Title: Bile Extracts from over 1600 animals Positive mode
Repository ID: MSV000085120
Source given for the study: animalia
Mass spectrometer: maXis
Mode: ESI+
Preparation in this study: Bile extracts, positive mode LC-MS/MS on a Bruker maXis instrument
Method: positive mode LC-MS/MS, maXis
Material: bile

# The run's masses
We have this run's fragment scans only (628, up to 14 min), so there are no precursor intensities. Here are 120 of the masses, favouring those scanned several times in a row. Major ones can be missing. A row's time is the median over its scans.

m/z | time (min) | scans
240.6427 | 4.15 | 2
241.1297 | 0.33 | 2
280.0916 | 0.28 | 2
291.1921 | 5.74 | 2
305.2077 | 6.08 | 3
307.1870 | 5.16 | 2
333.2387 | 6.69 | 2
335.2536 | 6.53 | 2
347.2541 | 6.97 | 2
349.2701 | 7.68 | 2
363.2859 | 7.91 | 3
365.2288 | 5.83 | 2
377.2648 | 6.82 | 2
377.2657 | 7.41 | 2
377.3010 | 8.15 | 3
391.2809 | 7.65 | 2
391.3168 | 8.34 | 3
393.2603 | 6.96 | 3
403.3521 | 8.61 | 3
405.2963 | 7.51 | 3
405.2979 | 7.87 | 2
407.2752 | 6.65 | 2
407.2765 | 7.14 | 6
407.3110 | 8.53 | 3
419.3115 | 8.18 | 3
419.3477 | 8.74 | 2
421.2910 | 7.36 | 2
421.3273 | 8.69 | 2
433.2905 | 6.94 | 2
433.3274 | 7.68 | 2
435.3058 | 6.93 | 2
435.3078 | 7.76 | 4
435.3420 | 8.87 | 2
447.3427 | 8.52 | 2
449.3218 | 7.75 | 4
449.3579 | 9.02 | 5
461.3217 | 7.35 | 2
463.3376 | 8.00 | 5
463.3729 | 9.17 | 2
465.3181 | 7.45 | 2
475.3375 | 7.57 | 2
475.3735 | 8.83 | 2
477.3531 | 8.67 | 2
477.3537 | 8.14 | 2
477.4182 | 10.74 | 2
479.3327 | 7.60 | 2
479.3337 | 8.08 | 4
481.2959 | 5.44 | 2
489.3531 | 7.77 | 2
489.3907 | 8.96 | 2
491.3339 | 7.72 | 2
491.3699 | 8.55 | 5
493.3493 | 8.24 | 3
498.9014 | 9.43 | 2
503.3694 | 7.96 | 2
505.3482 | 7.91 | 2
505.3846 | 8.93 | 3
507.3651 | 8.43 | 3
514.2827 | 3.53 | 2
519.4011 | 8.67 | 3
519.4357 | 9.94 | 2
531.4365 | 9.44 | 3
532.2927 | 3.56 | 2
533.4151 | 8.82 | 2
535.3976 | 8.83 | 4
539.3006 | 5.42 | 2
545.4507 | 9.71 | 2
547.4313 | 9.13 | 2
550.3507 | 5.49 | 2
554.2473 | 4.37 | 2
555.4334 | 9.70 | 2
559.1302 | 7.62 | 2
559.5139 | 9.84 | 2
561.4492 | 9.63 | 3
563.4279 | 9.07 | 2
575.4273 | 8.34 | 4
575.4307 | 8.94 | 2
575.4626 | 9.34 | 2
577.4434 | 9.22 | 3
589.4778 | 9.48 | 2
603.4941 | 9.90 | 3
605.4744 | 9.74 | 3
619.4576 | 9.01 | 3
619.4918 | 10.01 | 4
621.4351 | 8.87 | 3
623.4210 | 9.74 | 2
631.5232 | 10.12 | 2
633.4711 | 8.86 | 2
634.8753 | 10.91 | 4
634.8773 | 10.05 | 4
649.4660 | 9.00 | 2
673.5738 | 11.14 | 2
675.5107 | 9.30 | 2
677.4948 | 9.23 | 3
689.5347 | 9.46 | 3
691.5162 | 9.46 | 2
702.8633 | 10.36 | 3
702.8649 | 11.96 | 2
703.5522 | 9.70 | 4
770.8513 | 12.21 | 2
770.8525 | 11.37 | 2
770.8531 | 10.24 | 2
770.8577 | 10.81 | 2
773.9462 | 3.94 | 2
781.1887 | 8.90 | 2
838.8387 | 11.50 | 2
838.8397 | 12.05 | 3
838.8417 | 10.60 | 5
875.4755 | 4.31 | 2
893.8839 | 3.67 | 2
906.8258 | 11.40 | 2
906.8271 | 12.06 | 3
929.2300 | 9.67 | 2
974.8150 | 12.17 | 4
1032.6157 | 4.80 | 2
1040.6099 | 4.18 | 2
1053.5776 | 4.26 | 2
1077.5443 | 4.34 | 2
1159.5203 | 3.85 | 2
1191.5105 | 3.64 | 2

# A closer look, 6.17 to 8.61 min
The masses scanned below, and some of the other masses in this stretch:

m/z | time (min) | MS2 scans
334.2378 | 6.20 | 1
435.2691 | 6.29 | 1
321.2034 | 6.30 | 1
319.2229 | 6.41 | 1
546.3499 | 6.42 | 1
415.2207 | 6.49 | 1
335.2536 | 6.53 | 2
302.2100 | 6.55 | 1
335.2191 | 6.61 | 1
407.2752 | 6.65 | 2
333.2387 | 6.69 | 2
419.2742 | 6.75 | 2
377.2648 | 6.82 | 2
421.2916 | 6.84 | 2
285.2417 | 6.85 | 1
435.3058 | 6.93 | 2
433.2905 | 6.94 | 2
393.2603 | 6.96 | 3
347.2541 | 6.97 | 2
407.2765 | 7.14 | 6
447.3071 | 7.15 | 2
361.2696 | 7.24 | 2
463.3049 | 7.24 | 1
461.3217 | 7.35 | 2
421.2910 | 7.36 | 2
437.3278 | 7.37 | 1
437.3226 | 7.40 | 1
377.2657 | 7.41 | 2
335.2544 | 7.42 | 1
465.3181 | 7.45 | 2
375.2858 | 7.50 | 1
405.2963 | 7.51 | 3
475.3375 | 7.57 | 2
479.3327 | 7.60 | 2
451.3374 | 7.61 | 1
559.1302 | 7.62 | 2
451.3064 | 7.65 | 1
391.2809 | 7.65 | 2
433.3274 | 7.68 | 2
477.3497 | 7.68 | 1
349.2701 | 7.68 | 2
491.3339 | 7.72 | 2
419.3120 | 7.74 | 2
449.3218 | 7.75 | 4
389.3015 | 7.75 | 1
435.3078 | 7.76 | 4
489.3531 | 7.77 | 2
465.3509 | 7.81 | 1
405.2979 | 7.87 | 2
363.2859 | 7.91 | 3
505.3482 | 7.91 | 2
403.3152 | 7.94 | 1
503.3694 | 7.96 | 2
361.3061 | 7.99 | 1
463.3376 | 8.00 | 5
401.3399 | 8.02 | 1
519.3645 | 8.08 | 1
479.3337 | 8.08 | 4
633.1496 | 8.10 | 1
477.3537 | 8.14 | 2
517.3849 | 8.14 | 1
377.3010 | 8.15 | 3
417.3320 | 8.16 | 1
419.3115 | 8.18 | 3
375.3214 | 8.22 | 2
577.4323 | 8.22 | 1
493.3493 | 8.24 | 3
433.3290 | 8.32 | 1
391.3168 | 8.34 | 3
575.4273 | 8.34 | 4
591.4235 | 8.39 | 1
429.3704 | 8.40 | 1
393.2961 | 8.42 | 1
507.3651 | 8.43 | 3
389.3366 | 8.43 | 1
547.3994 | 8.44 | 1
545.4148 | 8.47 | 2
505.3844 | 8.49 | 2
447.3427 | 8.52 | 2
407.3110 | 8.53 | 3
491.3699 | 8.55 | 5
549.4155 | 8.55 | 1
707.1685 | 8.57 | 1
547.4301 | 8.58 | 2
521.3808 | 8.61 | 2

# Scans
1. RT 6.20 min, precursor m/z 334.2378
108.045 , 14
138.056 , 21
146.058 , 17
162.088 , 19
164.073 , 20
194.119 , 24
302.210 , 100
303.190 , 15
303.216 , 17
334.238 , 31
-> Composition C20H32NO3+; not identified further.
Annotated peaks: 108.045 = C6H6NO+ | 138.056 = C7H8NO2+ | 194.119 = C11H16NO2+ | 302.210 = C19H28NO2+ (loss of CH4O) | 334.238 = C20H32NO3+ precursor

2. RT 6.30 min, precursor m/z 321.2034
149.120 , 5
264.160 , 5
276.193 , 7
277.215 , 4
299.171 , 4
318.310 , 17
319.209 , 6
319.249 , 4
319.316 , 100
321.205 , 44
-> Ion formula probably C17H30NaO4+. This scan alone may not settle the call. Some main peaks are unassigned, so the spectrum may be mixed.

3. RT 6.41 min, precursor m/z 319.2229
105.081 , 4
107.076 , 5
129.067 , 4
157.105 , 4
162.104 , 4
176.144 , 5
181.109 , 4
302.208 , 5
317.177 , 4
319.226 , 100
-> Ion formula probably C18H32NaO3+. This ion alone may not settle the call.

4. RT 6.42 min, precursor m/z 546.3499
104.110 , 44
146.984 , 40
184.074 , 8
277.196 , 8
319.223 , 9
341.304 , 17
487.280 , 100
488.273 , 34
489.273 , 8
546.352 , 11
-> Likely the lipid LPC 18:0 (C26H54NO7P, [M+Na]+). This scan alone may not settle the call.
Annotated peaks: 146.984 = C4H4O4P+ | 277.196 = C21H25+ | 341.304 = C21H41O3+ | 487.280 = C23H45NaO7P+ (loss of C3H9N) | 488.273 = C22H44NNaO7P+ (loss of C4H10) | 546.352 = C26H54NNaO7P+ precursor

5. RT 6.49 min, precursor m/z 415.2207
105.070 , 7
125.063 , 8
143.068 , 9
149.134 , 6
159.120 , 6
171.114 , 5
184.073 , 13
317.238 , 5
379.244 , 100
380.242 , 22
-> Losses from the precursor: HCl to 379.244. Low-mass fragments fit 149.134 C11H17+, 105.070 C8H9+.

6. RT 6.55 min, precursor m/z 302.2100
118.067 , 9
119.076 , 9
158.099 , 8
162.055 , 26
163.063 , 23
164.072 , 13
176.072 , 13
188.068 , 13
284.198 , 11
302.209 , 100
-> Ion formula probably C19H28NO2+.

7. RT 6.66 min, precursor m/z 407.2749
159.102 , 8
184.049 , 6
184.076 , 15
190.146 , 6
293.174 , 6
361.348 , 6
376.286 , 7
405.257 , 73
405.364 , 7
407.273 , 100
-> Low-mass fragments fit 159.102 C8H15O3+. Tentative formulas, best first: C19H39N2O7+, score 0.36.

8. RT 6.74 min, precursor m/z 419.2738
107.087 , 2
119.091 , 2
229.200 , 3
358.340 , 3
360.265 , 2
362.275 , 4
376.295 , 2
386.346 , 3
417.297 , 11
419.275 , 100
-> Low-mass fragments fit 107.087 C8H11+.

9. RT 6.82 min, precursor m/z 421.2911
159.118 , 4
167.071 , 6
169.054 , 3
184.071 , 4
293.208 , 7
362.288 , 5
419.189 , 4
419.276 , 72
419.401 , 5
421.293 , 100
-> Low-mass fragments fit 159.118 C12H15+. Tentative formulas, best first: C20H41N2O7+, score 0.11.

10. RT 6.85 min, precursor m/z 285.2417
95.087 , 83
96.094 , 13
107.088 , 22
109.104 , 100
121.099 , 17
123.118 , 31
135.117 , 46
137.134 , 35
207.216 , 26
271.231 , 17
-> Ion formula probably C17H33O3+.

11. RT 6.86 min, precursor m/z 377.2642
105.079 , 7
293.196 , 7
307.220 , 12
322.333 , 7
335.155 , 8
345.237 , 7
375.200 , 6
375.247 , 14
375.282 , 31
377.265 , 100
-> Ion formula probably C21H38NaO4+. This ion alone may not settle the call.

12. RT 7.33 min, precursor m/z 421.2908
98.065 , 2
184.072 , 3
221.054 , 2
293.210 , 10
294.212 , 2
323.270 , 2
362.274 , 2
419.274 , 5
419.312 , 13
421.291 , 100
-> No annotation.

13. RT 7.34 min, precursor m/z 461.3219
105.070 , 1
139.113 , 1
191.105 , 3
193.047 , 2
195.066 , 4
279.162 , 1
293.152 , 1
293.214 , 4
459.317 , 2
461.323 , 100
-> Low-mass fragments fit 139.113 C9H15O+, 105.070 C8H9+.

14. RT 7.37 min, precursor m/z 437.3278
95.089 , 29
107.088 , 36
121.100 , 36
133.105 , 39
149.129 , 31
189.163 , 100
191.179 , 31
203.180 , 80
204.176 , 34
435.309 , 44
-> No confident match or formula.

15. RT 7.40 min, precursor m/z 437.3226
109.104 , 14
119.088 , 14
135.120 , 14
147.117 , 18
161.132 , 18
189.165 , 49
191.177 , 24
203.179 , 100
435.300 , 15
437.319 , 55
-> Low-mass fragments fit 147.117 C11H15+.

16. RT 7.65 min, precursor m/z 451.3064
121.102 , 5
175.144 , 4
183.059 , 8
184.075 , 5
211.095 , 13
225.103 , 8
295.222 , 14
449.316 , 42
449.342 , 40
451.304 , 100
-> Low-mass fragments fit 121.102 C9H13+.

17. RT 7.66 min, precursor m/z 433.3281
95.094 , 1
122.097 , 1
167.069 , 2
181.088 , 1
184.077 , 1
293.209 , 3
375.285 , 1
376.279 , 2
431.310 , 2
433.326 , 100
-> Low-mass fragments fit 122.097 C8H12N+.

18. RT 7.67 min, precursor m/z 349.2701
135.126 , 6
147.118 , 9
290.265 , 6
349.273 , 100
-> Ion formula probably C22H37O3+. This scan alone may not settle the call.

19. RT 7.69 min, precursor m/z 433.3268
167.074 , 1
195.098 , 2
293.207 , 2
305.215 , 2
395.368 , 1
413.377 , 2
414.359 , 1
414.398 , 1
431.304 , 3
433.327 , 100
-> Unknown.

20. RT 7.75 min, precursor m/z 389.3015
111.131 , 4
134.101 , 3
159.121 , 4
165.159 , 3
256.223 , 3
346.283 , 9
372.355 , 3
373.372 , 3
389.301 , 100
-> Ion formula probably C23H42NaO3+. This ion alone may not settle the call.

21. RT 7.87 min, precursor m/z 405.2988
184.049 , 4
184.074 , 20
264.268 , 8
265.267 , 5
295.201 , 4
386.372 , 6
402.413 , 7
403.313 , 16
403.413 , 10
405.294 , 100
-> Unassigned.

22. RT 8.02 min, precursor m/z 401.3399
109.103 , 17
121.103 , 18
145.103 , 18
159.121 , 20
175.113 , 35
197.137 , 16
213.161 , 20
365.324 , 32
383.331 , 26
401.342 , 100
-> Composition C27H45O2+; not identified further.

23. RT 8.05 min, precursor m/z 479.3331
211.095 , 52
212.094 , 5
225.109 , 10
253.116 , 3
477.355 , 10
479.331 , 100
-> Ion formula probably C26H48NaO6+.
Annotated peaks: 211.095 = C9H16NaO4+ | 225.109 = C10H18NaO4+ | 479.331 = C26H48NaO6+ precursor

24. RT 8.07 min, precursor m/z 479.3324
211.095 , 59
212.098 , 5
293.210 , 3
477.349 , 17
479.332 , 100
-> Ion formula probably C26H48NaO6+. This scan alone may not settle the call.
Annotated peaks: 211.095 = C9H16NaO4+ | 479.332 = C26H48NaO6+ precursor

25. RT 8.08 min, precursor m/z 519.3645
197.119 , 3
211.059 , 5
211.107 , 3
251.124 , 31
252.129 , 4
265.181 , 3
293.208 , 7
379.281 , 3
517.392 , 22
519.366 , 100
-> Ion formula probably C29H52NaO6+.
Annotated peaks: 251.124 = C12H20NaO4+ | 265.181 = C16H25O3+ | 293.208 = C16H30NaO3+ | 379.281 = C21H40NaO4+ | 519.366 = C29H52NaO6+ precursor

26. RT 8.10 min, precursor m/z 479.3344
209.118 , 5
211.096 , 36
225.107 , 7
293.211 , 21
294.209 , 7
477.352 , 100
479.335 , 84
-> Ion formula probably C26H48NaO6+. This scan alone may not settle the call.

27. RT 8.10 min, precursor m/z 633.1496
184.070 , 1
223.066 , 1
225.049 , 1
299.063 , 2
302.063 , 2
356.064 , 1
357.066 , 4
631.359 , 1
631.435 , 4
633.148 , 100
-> Reads as siloxane background ion. This scan alone may not settle the call.

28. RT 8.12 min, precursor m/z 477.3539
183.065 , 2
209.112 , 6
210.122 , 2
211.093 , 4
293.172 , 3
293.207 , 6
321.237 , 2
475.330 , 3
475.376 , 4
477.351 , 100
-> Tentative formulas, best first: C24H49N2O7+, score 0.09.

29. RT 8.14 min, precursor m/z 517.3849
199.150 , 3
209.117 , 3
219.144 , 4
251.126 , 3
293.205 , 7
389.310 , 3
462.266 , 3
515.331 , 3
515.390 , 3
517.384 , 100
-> Not annotated.

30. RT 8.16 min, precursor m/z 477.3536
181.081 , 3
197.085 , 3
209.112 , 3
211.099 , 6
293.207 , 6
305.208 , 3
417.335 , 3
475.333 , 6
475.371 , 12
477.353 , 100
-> Losses from the precursor: C2H4O2 to 417.335.

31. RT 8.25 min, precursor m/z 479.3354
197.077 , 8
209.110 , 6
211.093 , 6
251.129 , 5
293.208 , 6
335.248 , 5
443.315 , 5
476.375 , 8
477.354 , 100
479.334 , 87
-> Ion formula probably C26H48NaO6+. This scan alone may not settle the call.

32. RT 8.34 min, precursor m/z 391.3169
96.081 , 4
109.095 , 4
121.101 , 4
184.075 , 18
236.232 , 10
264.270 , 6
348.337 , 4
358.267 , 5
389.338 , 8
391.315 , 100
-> Low-mass fragments fit 121.101 C9H13+, 96.081 C6H10N+.

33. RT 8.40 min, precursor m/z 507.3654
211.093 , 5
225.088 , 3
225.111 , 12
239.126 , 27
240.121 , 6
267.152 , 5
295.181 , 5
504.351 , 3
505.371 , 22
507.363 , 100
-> Ion formula probably C28H52NaO6+.

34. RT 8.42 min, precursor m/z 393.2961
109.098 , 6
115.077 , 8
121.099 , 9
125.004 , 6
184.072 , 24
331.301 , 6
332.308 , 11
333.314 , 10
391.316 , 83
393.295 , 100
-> Ion formula probably C22H42NaO4+. This scan alone may not settle the call.

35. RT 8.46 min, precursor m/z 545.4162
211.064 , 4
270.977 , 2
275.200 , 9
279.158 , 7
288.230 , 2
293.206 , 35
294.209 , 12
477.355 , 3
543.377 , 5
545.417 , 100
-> Ion formula probably C32H58NaO5+. This scan alone may not settle the call.

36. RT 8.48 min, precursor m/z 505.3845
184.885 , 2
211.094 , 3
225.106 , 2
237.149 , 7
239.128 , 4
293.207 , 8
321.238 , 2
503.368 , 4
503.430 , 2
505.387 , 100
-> Tentative formulas, best first: C26H53N2O7+, score 0.10.

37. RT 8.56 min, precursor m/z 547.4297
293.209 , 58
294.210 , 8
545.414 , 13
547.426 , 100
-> Tentative formulas, best first: C29H59N2O7+, score 0.10.

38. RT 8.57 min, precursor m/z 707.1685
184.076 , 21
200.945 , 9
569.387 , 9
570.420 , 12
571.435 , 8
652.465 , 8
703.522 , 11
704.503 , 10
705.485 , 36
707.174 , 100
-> Reads as siloxane background ion. This scan alone may not settle the call.

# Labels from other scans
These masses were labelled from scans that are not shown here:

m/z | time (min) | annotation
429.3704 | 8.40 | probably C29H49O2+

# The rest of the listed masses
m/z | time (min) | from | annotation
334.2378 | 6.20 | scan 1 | C20H32NO3+
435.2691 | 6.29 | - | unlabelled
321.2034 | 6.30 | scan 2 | tentatively C17H30NaO4+ (the spectrum may be mixed)
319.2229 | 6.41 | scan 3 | tentatively C18H32NaO3+
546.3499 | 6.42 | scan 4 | likely LPC 18:0, C26H54NO7P [M+Na]+
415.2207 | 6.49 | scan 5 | unlabelled
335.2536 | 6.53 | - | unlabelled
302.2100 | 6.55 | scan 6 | tentatively C19H28NO2+
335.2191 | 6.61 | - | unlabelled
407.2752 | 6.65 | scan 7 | unlabelled
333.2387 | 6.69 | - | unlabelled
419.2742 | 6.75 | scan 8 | unlabelled
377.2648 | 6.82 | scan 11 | tentatively C21H38NaO4+
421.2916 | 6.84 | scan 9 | unlabelled
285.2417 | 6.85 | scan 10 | tentatively C17H33O3+
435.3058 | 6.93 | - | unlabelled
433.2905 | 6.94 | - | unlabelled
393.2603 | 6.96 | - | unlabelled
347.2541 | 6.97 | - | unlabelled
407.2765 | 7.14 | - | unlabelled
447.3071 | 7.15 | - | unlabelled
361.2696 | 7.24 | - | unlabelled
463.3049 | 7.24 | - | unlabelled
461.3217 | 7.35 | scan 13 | unlabelled
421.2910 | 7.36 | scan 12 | unlabelled
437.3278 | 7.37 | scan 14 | unlabelled
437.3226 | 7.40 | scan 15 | unlabelled
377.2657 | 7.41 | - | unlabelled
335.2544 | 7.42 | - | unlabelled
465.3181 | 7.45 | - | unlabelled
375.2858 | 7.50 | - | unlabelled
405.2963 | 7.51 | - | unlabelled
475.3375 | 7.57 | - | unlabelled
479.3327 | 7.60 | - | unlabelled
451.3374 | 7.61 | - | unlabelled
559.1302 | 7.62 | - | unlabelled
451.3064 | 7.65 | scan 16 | unlabelled
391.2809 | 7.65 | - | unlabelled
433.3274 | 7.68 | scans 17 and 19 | unlabelled
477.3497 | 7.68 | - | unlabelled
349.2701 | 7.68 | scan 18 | tentatively C22H37O3+
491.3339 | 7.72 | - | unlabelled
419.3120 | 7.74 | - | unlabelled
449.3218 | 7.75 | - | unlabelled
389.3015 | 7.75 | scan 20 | tentatively C23H42NaO3+
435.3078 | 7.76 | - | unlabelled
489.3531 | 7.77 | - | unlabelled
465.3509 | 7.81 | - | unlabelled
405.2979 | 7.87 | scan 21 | unlabelled
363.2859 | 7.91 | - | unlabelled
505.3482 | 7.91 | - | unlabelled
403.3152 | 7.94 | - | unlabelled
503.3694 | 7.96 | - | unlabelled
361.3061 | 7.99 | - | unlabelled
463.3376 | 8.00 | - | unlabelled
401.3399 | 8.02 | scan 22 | probably C27H45O2+
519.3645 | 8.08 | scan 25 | tentatively C29H52NaO6+
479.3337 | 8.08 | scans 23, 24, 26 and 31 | tentatively C26H48NaO6+
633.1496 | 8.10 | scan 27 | probably a siloxane background ion
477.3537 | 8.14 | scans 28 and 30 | unlabelled
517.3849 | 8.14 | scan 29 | unlabelled
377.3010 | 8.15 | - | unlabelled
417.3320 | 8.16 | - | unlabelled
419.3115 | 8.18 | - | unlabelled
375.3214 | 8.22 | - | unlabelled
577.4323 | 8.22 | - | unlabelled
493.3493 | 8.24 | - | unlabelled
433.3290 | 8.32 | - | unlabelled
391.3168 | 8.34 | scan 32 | unlabelled
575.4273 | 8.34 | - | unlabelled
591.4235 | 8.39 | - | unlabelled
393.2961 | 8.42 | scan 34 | tentatively C22H42NaO4+
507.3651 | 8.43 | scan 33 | tentatively C28H52NaO6+
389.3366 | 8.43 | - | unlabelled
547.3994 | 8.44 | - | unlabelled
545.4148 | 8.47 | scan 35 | tentatively C32H58NaO5+
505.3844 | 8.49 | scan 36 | unlabelled
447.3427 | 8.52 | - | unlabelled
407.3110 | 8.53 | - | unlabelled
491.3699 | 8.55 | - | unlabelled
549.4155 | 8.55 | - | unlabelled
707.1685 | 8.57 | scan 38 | probably a siloxane background ion
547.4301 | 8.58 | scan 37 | unlabelled
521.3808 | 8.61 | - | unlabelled